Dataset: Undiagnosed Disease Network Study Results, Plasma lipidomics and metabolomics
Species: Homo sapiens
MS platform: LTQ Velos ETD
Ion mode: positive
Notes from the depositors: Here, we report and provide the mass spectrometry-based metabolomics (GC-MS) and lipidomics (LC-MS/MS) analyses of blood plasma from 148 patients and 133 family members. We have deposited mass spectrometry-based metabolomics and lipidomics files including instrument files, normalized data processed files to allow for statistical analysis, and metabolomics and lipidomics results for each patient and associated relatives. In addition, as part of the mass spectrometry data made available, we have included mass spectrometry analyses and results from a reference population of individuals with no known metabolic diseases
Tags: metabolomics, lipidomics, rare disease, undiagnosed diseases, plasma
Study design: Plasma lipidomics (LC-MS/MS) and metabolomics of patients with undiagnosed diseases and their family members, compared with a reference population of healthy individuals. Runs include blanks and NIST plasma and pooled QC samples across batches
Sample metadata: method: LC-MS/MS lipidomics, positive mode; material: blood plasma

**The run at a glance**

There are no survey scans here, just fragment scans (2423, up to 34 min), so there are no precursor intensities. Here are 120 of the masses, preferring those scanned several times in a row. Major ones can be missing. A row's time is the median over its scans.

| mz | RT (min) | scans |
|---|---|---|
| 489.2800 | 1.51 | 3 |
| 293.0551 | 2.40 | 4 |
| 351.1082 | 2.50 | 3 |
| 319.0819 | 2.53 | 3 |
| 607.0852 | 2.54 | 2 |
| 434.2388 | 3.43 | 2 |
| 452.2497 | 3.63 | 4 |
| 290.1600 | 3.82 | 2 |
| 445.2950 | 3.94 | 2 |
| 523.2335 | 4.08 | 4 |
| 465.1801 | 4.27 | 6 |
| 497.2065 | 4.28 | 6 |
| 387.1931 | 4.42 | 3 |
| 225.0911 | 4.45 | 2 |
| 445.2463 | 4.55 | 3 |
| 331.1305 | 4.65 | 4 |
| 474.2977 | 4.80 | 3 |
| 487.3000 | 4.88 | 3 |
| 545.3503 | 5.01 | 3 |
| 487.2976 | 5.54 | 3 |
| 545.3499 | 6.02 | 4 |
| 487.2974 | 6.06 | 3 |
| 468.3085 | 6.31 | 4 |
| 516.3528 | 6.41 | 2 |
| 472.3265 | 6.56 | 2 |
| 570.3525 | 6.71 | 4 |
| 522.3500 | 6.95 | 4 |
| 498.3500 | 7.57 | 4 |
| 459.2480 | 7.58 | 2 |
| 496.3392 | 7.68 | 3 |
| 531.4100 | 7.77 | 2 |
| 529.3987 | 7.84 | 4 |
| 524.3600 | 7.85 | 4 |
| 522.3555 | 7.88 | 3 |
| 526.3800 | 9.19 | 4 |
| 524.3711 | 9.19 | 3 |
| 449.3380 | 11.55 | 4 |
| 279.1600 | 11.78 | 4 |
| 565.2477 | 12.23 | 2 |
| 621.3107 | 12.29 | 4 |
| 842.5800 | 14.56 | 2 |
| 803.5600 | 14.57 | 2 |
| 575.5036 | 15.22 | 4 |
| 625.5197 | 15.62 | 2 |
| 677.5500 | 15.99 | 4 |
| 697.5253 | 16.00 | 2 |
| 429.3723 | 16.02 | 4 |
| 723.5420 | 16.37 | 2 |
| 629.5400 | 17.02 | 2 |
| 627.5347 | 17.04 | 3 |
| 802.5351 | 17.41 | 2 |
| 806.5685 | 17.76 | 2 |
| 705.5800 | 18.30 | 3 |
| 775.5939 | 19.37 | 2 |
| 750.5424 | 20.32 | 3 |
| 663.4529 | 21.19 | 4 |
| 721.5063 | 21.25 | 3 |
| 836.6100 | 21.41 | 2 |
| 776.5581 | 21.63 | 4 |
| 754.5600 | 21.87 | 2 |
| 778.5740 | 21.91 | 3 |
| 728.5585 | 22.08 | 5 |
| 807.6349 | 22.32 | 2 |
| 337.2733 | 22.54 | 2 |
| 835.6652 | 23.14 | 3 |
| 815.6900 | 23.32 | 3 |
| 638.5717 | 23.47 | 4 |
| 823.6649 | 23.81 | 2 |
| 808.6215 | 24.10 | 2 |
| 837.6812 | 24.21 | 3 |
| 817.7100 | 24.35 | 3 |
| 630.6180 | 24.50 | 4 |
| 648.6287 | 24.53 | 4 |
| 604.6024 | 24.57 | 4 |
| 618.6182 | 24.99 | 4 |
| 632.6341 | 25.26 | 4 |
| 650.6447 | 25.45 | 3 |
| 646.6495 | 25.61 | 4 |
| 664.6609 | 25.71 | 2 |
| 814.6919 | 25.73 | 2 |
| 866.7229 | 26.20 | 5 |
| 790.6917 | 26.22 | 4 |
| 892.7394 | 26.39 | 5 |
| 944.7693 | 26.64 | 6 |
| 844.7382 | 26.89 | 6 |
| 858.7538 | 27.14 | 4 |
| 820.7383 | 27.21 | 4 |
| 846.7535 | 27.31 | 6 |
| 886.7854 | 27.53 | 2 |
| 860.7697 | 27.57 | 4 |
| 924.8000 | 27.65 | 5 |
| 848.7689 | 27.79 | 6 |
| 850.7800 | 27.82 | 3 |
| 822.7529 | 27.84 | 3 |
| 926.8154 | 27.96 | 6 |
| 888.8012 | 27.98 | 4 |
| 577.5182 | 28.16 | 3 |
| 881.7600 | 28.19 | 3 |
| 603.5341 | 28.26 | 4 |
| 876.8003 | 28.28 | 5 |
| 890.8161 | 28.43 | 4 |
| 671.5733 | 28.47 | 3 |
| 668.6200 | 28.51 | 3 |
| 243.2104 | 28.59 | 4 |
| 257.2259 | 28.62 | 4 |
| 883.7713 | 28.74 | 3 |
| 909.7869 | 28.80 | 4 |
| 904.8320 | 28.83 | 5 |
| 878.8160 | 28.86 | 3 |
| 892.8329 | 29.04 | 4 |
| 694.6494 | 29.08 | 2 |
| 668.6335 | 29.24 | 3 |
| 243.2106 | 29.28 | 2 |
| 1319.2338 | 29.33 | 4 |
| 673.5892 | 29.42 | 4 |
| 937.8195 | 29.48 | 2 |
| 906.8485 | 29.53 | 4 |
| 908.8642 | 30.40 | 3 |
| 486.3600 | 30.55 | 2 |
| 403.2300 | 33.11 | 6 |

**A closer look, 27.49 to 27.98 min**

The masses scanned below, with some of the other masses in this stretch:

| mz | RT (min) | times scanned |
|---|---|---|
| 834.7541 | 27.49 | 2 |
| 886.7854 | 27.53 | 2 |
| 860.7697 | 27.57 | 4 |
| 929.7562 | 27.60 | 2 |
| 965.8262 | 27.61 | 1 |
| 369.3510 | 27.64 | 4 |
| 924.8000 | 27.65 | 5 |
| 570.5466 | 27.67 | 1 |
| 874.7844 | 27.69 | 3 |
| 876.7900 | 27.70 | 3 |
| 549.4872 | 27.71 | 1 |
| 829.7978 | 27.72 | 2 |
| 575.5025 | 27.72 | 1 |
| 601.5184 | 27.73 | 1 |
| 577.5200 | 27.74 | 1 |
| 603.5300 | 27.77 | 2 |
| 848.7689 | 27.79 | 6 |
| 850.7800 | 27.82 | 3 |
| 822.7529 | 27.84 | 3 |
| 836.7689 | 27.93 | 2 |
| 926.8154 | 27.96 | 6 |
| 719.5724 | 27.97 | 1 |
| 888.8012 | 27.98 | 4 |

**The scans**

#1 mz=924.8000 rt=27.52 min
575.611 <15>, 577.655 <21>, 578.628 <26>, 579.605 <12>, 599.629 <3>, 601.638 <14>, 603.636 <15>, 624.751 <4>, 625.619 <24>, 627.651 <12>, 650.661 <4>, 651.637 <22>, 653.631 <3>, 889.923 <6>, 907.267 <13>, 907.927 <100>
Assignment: Best ion formula, uncertain: C59H106NO6+.

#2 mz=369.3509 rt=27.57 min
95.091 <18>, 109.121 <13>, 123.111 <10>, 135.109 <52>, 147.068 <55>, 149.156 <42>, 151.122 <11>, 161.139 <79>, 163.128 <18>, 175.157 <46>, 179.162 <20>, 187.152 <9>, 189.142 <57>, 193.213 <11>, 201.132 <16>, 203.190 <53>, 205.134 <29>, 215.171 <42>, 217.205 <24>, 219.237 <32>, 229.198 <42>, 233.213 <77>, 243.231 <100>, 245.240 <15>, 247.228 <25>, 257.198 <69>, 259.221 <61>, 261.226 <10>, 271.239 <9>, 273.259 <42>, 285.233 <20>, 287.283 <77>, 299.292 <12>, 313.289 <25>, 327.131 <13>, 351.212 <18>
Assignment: The ion is C27H45+. A better scan would help confirm this. Some main peaks are unassigned, so the spectrum may be mixed.

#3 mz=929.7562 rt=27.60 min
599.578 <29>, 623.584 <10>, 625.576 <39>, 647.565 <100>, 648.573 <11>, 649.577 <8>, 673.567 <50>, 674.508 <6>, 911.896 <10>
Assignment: The ion is C59H102NaO6+. A better scan would help confirm this.

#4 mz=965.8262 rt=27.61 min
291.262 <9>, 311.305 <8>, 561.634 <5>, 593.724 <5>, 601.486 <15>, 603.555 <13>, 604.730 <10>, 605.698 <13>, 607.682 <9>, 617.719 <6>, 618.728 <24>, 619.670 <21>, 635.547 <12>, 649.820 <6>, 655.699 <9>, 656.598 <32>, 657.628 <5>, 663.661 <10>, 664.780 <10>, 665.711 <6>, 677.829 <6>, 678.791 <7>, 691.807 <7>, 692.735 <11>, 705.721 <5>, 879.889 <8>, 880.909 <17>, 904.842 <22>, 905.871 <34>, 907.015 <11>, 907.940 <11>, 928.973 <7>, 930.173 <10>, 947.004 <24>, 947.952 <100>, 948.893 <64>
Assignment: Best ion formula, uncertain: C61H109N2O6+. This ion alone may not settle the call.

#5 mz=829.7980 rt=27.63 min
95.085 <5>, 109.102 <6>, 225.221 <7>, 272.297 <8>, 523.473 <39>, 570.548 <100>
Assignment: Low-mass fragments fit 109.102 C8H13+, 95.085 C7H11+.

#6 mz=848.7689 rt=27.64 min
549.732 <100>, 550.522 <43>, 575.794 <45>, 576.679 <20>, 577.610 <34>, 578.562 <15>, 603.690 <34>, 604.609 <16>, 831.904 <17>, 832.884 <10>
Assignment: Best ion formula, uncertain: C53H102NO6+.

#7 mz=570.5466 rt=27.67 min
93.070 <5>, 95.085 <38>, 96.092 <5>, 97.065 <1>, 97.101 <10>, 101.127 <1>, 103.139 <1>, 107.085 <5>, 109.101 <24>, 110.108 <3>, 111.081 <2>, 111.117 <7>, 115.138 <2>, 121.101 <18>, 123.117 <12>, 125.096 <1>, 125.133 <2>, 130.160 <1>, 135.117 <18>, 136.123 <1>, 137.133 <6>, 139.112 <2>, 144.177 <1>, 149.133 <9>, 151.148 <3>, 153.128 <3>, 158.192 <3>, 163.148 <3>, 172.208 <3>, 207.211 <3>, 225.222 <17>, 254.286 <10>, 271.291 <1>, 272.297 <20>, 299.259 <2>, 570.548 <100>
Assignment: Low-mass fragments fit 163.148 C12H19+, 153.128 C10H17O+, 151.148 C11H19+, 149.133 C11H17+, 137.133 C10H17+, 135.117 C10H15+, 125.133 C9H17+, 123.117 C9H15+, 121.101 C9H13+, 111.117 C8H15+, 109.101 C8H13+, 107.085 C8H11+, 97.101 C7H13+, 95.085 C7H11+, 93.070 C7H9+.

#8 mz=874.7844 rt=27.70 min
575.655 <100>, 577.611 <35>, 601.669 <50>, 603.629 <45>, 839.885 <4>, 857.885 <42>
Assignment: Best ion formula, uncertain: C55H104NO6+. A better scan would help confirm this.

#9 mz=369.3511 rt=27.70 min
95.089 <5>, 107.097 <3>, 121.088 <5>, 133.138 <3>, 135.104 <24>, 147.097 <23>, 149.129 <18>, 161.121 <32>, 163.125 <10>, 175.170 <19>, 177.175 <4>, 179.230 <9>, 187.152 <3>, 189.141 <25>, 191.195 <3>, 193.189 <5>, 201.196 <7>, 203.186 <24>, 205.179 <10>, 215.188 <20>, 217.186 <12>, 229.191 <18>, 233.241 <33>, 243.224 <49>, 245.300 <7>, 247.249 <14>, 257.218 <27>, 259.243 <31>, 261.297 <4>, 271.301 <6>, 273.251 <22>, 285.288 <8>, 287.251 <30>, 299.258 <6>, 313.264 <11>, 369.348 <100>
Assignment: Low-mass fragments fit 149.129 C6H17N2O2+.

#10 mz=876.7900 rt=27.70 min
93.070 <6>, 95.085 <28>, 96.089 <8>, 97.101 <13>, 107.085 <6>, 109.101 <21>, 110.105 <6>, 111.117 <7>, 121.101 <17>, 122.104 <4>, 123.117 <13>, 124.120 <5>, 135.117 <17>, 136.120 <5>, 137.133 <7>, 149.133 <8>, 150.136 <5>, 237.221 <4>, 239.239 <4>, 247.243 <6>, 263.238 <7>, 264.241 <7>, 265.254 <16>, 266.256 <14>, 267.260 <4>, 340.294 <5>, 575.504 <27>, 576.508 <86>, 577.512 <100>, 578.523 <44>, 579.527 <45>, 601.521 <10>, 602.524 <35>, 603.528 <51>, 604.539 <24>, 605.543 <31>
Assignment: Best ion formula, uncertain: C55H104NO6+. What was isolated is the M+2 isotope of that ion.

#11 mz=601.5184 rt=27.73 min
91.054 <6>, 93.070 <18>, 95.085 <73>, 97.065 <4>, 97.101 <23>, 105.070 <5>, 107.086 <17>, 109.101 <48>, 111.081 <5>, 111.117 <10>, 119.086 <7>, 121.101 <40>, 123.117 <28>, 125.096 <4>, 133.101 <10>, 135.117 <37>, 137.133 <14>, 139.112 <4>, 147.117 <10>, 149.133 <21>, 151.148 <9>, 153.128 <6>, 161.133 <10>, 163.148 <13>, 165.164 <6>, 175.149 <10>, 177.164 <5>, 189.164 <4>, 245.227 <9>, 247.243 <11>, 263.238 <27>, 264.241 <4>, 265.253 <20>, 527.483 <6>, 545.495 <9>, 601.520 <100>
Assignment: Best ion formula, uncertain: C39H69O4+. Confidence 0.85.
Fragment ions:
  601.520 C39H69O4+ precursor
  545.495 C36H65O3+ (C3H4O lost)
  527.483 C36H63O2+ (C3H6O2 lost)
  265.253 C18H33O+
  263.238 C18H31O+
  247.243 C18H31+
  245.227 C18H29+
  189.164 C14H21+
  177.164 C13H21+
  175.149 C13H19+
  165.164 C12H21+
  163.148 C12H19+
  161.133 C12H17+
  153.128 C10H17O+
  151.148 C11H19+
  149.133 C11H17+
  147.117 C11H15+
  139.112 C9H15O+
  137.133 C10H17+
  135.117 C10H15+
  133.101 C10H13+
  125.096 C8H13O+
  123.117 C9H15+
  121.101 C9H13+
  119.086 C9H11+
  111.117 C8H15+
  111.081 C7H11O+
  109.101 C8H13+
  107.086 C8H11+
  105.070 C8H9+
  97.101 C7H13+
  97.065 C6H9O+
  95.085 C7H11+
  93.070 C7H9+
  91.054 C7H7+

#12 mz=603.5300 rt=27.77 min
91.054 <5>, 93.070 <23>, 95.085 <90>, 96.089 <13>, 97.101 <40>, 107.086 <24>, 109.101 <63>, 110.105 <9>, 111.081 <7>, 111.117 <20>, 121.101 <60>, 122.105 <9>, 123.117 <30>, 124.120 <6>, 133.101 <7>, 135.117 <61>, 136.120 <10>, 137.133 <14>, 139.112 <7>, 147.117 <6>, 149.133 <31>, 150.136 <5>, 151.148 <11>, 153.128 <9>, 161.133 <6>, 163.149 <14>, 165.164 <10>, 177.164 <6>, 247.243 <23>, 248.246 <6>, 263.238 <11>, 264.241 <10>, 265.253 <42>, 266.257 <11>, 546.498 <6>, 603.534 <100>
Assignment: Tentative formulas, best first: C34H71N2O6+, score 0.69. Under C34H71N2O6+: assigned product ions: 265.253 C18H33O+, 263.238 C18H31O+, 247.243 C18H31+, 177.164 C13H21+, 165.164 C12H21+, 163.149 C12H19+, 161.133 C12H17+, 153.128 C10H17O+, 151.148 C11H19+, 149.133 C11H17+, 147.117 C11H15+, 139.112 C9H15O+, 137.133 C10H17+, 135.117 C10H15+, 133.101 C10H13+, 123.117 C9H15+, 121.101 C9H13+, 111.117 C8H15+, 111.081 C7H11O+, 109.101 C8H13+, 107.086 C8H11+, 97.101 C7H13+, 95.085 C7H11+, 93.070 C7H9+, 91.054 C7H7+.

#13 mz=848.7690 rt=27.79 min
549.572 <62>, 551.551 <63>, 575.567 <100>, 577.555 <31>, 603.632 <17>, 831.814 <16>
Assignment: Best ion formula, uncertain: C53H102NO6+.

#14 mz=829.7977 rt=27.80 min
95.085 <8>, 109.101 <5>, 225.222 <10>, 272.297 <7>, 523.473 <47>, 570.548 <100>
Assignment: Low-mass fragments fit 109.101 C8H13+, 95.085 C7H11+.

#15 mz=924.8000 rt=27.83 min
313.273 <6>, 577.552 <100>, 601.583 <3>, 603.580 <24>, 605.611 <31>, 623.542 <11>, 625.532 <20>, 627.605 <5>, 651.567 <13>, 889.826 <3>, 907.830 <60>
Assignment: Best ion formula, uncertain: C59H106NO6+. A better scan would help confirm this.

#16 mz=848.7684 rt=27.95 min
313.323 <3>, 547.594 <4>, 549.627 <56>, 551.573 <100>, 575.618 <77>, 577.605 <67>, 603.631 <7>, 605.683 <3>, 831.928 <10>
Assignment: The ion is C53H102NO6+. A better scan would help confirm this.

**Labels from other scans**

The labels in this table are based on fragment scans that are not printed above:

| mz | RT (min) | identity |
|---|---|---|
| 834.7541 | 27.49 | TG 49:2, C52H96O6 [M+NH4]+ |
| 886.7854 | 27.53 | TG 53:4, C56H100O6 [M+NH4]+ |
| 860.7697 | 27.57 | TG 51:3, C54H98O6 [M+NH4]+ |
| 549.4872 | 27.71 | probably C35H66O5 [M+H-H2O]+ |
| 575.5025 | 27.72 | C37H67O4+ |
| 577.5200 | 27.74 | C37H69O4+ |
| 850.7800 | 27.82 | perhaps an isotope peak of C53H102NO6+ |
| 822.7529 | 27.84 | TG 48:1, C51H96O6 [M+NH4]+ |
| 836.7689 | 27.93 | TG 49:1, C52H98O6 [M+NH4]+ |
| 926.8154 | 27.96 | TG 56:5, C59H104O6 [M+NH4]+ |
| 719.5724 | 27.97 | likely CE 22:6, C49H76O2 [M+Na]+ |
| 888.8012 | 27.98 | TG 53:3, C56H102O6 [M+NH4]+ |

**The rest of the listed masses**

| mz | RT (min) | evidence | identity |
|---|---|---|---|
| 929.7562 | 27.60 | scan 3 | probably C59H102NaO6+ |
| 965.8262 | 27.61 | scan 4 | tentatively C61H109N2O6+ |
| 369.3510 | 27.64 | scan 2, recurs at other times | probably C27H45+ (the spectrum may be mixed) (perhaps background, or a peak's tail) |
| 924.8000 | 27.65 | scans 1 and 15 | tentatively C59H106NO6+ |
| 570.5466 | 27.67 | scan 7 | no label |
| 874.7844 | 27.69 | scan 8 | tentatively C55H104NO6+ |
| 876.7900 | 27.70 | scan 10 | perhaps an isotope peak of C55H104NO6+ |
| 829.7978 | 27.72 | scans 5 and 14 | no label |
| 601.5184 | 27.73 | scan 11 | tentatively C39H69O4+ |
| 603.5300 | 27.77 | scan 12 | no label |
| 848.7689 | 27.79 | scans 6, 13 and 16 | tentatively C53H102NO6+ |